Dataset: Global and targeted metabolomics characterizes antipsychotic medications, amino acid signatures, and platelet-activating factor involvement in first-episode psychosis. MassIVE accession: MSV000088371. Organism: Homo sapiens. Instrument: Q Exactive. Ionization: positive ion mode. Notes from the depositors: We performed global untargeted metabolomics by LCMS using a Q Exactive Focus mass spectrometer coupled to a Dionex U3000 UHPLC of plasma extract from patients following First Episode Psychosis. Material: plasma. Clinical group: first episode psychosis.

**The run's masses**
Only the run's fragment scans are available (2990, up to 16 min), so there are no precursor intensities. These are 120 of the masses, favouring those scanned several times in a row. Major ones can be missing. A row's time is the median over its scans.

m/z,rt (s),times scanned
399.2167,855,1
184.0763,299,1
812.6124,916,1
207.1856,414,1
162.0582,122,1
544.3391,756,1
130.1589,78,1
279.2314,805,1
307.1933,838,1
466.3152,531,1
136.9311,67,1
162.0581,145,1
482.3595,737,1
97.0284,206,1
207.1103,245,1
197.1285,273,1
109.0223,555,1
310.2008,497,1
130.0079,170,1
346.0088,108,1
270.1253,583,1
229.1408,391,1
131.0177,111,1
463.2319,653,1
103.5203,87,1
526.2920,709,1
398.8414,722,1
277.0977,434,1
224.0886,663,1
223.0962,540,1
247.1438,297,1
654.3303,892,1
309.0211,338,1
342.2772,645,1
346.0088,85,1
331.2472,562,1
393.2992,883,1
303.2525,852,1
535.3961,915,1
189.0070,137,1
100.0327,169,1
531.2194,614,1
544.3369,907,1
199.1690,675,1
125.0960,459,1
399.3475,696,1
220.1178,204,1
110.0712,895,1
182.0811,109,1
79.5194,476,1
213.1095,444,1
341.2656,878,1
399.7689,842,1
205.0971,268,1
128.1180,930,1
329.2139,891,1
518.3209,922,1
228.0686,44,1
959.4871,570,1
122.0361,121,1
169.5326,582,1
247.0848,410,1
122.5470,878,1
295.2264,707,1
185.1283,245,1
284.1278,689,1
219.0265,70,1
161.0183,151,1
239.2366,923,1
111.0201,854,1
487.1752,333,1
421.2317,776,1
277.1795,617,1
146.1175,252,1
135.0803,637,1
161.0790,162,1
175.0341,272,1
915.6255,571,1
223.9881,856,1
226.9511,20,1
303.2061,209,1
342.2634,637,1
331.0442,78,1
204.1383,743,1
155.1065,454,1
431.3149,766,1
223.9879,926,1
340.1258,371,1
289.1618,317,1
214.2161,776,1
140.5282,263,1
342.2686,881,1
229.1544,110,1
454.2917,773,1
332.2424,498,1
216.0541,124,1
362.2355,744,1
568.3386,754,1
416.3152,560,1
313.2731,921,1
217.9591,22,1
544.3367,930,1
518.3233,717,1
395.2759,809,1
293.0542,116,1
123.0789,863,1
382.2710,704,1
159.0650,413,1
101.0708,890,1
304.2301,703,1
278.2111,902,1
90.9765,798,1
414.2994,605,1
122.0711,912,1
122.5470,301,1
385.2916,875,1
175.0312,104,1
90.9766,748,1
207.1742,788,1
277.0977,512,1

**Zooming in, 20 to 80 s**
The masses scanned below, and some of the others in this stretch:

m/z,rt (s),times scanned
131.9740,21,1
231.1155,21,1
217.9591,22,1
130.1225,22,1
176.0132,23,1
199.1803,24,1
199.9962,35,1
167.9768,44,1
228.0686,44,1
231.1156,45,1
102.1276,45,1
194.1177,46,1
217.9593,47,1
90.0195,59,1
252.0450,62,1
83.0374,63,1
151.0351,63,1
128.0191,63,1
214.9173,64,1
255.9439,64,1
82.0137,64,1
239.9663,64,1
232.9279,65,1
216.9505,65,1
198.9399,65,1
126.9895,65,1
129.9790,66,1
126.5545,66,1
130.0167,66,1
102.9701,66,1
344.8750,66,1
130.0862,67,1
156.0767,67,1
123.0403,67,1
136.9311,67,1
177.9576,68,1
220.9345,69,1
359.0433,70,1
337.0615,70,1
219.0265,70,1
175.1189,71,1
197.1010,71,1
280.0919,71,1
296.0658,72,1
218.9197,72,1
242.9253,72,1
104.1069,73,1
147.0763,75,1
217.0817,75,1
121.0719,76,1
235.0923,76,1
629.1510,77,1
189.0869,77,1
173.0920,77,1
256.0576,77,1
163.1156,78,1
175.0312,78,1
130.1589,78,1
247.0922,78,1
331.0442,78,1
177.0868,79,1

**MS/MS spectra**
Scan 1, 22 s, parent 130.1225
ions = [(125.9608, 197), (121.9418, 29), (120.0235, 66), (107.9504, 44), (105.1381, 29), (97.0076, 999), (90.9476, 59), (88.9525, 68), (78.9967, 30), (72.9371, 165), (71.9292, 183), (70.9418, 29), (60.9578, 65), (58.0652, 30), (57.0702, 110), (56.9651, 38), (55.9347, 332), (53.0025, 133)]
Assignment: Tentative composition C7H16NO+. The call may need more than this one scan.

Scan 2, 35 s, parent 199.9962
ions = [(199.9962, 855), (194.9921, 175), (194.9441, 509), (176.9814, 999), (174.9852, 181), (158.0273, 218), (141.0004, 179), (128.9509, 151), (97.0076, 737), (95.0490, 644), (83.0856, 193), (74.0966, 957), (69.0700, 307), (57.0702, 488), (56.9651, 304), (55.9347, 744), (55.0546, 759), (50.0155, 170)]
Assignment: No annotation.

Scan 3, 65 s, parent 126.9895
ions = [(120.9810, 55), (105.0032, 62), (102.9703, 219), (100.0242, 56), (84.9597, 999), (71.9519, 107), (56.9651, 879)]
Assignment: Reads as inorganic or metal-containing ion. Confidence 0.80.

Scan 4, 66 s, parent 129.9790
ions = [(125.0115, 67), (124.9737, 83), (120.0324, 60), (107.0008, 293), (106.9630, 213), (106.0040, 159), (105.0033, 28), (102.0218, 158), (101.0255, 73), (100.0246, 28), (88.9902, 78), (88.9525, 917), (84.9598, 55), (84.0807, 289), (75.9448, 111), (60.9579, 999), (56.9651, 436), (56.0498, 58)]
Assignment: Likely nickel adduct ion: NiC3H6NO+. A better scan would help confirm this. Confidence 0.80.

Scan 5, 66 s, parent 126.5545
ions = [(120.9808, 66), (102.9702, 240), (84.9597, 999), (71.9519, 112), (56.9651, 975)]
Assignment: Reads as inorganic or metal-containing ion. Confidence 0.80.

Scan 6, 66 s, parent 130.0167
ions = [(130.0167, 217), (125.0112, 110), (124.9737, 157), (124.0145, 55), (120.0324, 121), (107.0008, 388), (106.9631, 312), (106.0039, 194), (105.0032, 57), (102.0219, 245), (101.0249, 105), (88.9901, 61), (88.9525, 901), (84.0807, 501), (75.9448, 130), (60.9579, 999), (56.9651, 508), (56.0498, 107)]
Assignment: Precursor loses CO to 102.0219.

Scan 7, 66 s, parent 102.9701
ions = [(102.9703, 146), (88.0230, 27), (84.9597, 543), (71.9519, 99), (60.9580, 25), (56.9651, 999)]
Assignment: Reads as inorganic or metal-containing ion. Confidence 0.80.

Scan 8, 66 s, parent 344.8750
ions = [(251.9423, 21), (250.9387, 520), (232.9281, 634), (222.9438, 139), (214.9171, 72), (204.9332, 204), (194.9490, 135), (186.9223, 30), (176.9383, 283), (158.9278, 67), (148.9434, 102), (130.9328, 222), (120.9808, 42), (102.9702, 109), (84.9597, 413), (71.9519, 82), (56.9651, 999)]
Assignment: Reads as inorganic or metal-containing ion. Confidence 0.80.

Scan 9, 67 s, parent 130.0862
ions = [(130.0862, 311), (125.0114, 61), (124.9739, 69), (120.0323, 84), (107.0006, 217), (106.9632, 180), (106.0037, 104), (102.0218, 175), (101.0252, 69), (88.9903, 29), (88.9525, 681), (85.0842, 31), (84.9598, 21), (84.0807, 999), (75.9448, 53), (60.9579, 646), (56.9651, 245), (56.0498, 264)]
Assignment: [M+H]+ of C6H11NO2, probably Pipecolic acid, O=C(O)C1CCCCN1. Some main peaks are unassigned, so the spectrum may be mixed.

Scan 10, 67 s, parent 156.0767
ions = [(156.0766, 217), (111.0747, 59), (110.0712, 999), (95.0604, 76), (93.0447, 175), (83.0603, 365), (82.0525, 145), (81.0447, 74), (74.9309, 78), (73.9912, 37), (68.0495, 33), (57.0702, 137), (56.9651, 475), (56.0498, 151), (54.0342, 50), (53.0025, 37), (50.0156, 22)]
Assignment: [M+H]+ of C6H9N3O2, probably histidine, NC(Cc1c[nH]cn1)C(=O)O. Confidence 0.90. Class: Carboxylic acids and derivatives.
Possible structures for C6H9N3O2 [M+H]+ (probability): histidine, NC(Cc1c[nH]cn1)C(=O)O: 90%; not listed: 10%
Assigned peaks: 54.0342: C3H4N+; 56.0498: C3H6N+; 57.0702: C4H9+; 81.0447: C4H5N2+ (piece *Cc1c[nH]cn1); 83.0603: C4H7N2+ (piece *Cc1c[nH]cn1); 93.0447: C5H5N2+; 95.0604: C5H7N2+; 110.0712: C5H8N3+ histidine immonium; 156.0766: C6H10N3O2+ (precursor)

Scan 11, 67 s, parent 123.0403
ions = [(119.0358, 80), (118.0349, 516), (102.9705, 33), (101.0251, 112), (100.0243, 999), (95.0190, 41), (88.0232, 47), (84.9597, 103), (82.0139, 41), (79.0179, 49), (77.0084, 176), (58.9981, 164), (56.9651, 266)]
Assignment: Likely magnesium adduct ion: MgC4H7N2O+. Confidence 0.54.

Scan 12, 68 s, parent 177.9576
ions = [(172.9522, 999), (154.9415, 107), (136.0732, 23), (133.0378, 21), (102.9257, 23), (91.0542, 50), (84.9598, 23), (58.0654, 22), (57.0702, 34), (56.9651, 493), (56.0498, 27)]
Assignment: Reads as inorganic or metal-containing ion. Confidence 0.80.

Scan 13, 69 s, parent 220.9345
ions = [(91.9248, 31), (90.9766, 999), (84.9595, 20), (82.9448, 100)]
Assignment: Reads as inorganic or metal-containing ion. Confidence 0.65.

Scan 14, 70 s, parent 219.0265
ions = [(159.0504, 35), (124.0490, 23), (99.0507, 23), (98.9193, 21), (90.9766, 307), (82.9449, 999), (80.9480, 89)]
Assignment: Reads as inorganic or metal-containing ion. A better scan would help confirm this. Confidence 0.78.

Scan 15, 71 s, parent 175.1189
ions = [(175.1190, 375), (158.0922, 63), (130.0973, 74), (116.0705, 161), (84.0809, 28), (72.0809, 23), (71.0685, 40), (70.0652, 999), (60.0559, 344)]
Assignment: C6H14N4O2, seen as [M+H]+. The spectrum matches Arginine, N=C(N)NCCCC(N)C(=O)O (MSI level 2). (Carboxylic acids and derivatives).
Assigned peaks: 70.0652: C4H8N+; 72.0809: C4H10N+; 116.0705: C5H10NO2+ (piece *CCCC(N)C(=O)O); 130.0973: C5H12N3O+; 158.0922: C6H12N3O2+; 175.1190: C6H15N4O2+ (precursor)

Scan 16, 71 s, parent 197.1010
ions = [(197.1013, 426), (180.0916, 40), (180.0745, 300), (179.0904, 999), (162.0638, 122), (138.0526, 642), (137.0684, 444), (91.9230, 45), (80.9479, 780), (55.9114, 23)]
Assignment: Appears at about the same time as scan 15, and together they fit one molecule, C6H14N4O2, as [M+H]+ there and [M+Na]+ here. [M+Na]+ of C6H14N4O2, probably Arginine, NC(N)=NCCCC(N)C(=O)O. Confidence 0.77. Class: Carboxylic acids and derivatives.
Possible structures for C6H14N4O2 [M+Na]+ (probability): Arginine, NC(N)=NCCCC(N)C(=O)O: 77%; not listed: 23%
Assigned peaks: 137.0684: C5H10N2NaO+; 138.0526: C5H9NNaO2+; 179.0904: C6H12N4NaO+; 180.0745: C6H11N3NaO2+; 197.1013: C6H14N4NaO2+ (precursor)

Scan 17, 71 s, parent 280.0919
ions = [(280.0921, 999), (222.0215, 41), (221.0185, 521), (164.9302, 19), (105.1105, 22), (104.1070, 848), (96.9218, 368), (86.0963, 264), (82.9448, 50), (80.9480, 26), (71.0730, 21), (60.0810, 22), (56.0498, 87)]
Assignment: Glycero-3-phosphocholine, C[N+](C)(C)CCOP(=O)([O-])OCC(O)CO; C8H20NO6P, [M+Na]+. No standard was run. Confidence 0.95.
Possible structures for C8H20NO6P [M+Na]+ (probability): Glycero-3-phosphocholine, C[N+](C)(C)CCOP(=O)([O-])OCC(O)CO: 95%; not listed: 5%
Assigned peaks: 56.0498: C3H6N+; 86.0963: C5H12N+; 104.1070: C5H14NO+ choline; 221.0185: C5H11NaO6P+ (piece *CCOP(=O)([O-])OCC(O)CO); 280.0921: C8H20NNaO6P+ (precursor)

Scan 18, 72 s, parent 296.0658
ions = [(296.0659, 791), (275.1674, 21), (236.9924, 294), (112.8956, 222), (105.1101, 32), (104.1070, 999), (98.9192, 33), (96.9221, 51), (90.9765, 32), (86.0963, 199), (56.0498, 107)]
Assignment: Comes out with scan 17, and together they fit one molecule, C8H20NO6P, as [M+Na]+ there and [M+K]+ here. [M+K]+ of C8H20NO6P, probably Glycero-3-phosphocholine, C[N+](C)(C)CCOP(=O)([O-])OCC(O)CO. Confidence 0.77.
Possible structures for C8H20NO6P [M+K]+ (probability): Glycero-3-phosphocholine, C[N+](C)(C)CCOP(=O)([O-])OCC(O)CO: 77%; not listed: 23%
Assigned peaks: 56.0498: C3H6N+; 86.0963: C5H12N+; 104.1070: C5H14NO+ choline; 236.9924: C5H11KO6P+ (piece *CCOP(=O)([O-])OCC(O)CO); 296.0659: C8H20KNO6P+ (precursor)

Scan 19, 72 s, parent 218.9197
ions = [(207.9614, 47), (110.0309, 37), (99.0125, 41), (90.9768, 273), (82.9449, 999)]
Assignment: Reads as inorganic or metal-containing ion. Confidence 0.65.

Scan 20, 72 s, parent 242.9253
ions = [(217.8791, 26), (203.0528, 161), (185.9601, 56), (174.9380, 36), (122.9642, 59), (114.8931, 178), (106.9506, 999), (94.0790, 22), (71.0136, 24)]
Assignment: Reads as inorganic or metal-containing ion. Confidence 0.80.

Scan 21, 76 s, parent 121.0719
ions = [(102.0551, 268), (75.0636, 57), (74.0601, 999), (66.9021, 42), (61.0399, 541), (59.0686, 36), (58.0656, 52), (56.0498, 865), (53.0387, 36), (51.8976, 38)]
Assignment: Tentative composition C2H9N4O2+.

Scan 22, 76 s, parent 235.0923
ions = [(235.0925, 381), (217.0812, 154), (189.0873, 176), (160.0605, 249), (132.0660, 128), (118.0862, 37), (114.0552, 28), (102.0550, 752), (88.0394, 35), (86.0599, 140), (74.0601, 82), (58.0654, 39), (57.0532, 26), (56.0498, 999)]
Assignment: [M+H]+ of C8H14N2O6, probably Ethylenediaminetriacetic acid, O=C(O)CNCCN(CC(=O)O)CC(=O)O. Confidence 0.71. Class: Carboxylic acids and derivatives.
Possible structures for C8H14N2O6 [M+H]+ (probability): Ethylenediaminetriacetic acid, O=C(O)CNCCN(CC(=O)O)CC(=O)O: 71%; not listed: 29%
Assigned peaks: 56.0498: C3H6N+; 74.0601: C3H8NO+; 86.0599: C4H8NO+; 102.0550: C4H8NO2+ (piece *CCNCC(=O)O); 132.0660: C5H10NO3+; 160.0605: C6H10NO4+ (piece *CCN(CC(=O)O)CC(=O)O); 189.0873: C7H13N2O4+; 217.0812: C8H13N2O5+; 235.0925: C8H15N2O6+ (precursor)

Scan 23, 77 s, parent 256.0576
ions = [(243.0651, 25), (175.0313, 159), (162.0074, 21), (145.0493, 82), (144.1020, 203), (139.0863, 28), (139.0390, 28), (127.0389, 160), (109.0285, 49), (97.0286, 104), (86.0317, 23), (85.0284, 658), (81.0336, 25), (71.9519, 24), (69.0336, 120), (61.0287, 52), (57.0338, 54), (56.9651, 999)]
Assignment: Small ions: 144.1020 C7H14NO2+, 127.0389 C6H7O3+, 97.0286 C5H5O2+, 85.0284 C4H5O2+, 69.0336 C4H5O+, 61.0287 C2H5O2+, 57.0338 C3H5O+.

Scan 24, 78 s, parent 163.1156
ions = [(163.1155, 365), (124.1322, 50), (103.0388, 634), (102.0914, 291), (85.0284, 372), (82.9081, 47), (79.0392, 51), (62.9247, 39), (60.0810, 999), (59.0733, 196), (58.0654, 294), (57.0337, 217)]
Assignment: Ion formula C7H16NO3+; adduct and structure open. Confidence 0.98. Class: Organonitrogen compounds. The selected precursor is its M+1 isotope peak.

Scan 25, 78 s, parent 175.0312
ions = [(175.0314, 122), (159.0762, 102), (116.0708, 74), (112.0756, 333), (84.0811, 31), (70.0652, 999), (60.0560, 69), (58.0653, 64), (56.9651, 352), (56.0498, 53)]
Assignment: No confident match or formula.

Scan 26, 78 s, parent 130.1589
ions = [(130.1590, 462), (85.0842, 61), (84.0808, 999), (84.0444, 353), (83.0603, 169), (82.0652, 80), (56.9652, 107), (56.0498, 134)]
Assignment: Tentative composition C8H20N+. The call may need more than this one scan. Some main peaks are unassigned, so the spectrum may be mixed.

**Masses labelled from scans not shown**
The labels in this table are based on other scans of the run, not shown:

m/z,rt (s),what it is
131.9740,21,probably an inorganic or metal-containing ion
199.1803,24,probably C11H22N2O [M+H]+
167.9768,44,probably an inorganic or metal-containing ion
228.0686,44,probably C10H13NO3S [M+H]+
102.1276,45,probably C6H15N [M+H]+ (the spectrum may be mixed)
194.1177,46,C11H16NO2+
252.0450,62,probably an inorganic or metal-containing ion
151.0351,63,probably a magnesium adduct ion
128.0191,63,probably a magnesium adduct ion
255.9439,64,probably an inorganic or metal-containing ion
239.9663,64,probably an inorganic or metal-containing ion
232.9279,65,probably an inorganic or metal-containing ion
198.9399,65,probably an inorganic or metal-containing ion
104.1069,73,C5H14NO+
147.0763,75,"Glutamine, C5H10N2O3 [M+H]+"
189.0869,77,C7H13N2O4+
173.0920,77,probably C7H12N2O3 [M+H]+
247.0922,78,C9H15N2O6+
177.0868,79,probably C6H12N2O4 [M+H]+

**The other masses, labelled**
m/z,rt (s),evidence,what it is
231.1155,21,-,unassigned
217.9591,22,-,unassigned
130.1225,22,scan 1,tentatively C7H16NO+
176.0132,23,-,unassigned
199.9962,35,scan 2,unassigned
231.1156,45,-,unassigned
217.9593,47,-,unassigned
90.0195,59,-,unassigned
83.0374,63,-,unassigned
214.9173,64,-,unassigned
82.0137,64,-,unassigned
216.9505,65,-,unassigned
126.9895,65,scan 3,probably an inorganic or metal-containing ion
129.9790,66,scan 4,probably a nickel adduct ion
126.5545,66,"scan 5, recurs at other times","probably an inorganic or metal-containing ion (perhaps background, or a peak's tail)"
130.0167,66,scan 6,unassigned
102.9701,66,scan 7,probably an inorganic or metal-containing ion
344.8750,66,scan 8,probably an inorganic or metal-containing ion
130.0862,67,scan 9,"likely Pipecolic acid, C6H11NO2 [M+H]+ (the spectrum may be mixed)"
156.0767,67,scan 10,"likely histidine, C6H9N3O2 [M+H]+"
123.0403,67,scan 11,probably a magnesium adduct ion
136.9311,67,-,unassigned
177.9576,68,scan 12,probably an inorganic or metal-containing ion
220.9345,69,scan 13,probably an inorganic or metal-containing ion
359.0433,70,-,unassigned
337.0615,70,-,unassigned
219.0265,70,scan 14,probably an inorganic or metal-containing ion
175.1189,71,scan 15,"putatively Arginine, C6H14N4O2 [M+H]+"
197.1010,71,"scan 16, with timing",probably [M+Na]+ of the molecule that gives 175.1189 (putatively Arginine)
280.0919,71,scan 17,"Glycero-3-phosphocholine, C8H20NO6P [M+Na]+"
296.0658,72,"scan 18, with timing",probably [M+K]+ of the molecule that gives 280.0919 (Glycero-3-phosphocholine)
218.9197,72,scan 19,probably an inorganic or metal-containing ion
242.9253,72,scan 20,probably an inorganic or metal-containing ion
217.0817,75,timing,probably [M+H-H2O]+ of the molecule that gives 235.0923 (likely Ethylenediaminetriacetic acid)
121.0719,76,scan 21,tentatively C2H9N4O2+
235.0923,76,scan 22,"likely Ethylenediaminetriacetic acid, C8H14N2O6 [M+H]+"
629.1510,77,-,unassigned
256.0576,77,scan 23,unassigned
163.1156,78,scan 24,perhaps an isotope peak of C7H16NO3+
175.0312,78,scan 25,unassigned
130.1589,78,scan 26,tentatively C8H20N+ (the spectrum may be mixed)
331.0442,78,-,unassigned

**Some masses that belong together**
- At 71 s, 2 masses probably come from one molecule, putatively Arginine (C6H14N4O2): 175.1189 [M+H]+ and 197.1010 [M+Na]+.
- At 71 s, 2 masses probably come from one molecule, Glycero-3-phosphocholine (C8H20NO6P): 280.0919 [M+Na]+ and 296.0658 [M+K]+.
- At 76 s, 2 masses probably come from one molecule, likely Ethylenediaminetriacetic acid (C8H14N2O6): 235.0923 [M+H]+ and 217.0817 [M+H-H2O]+.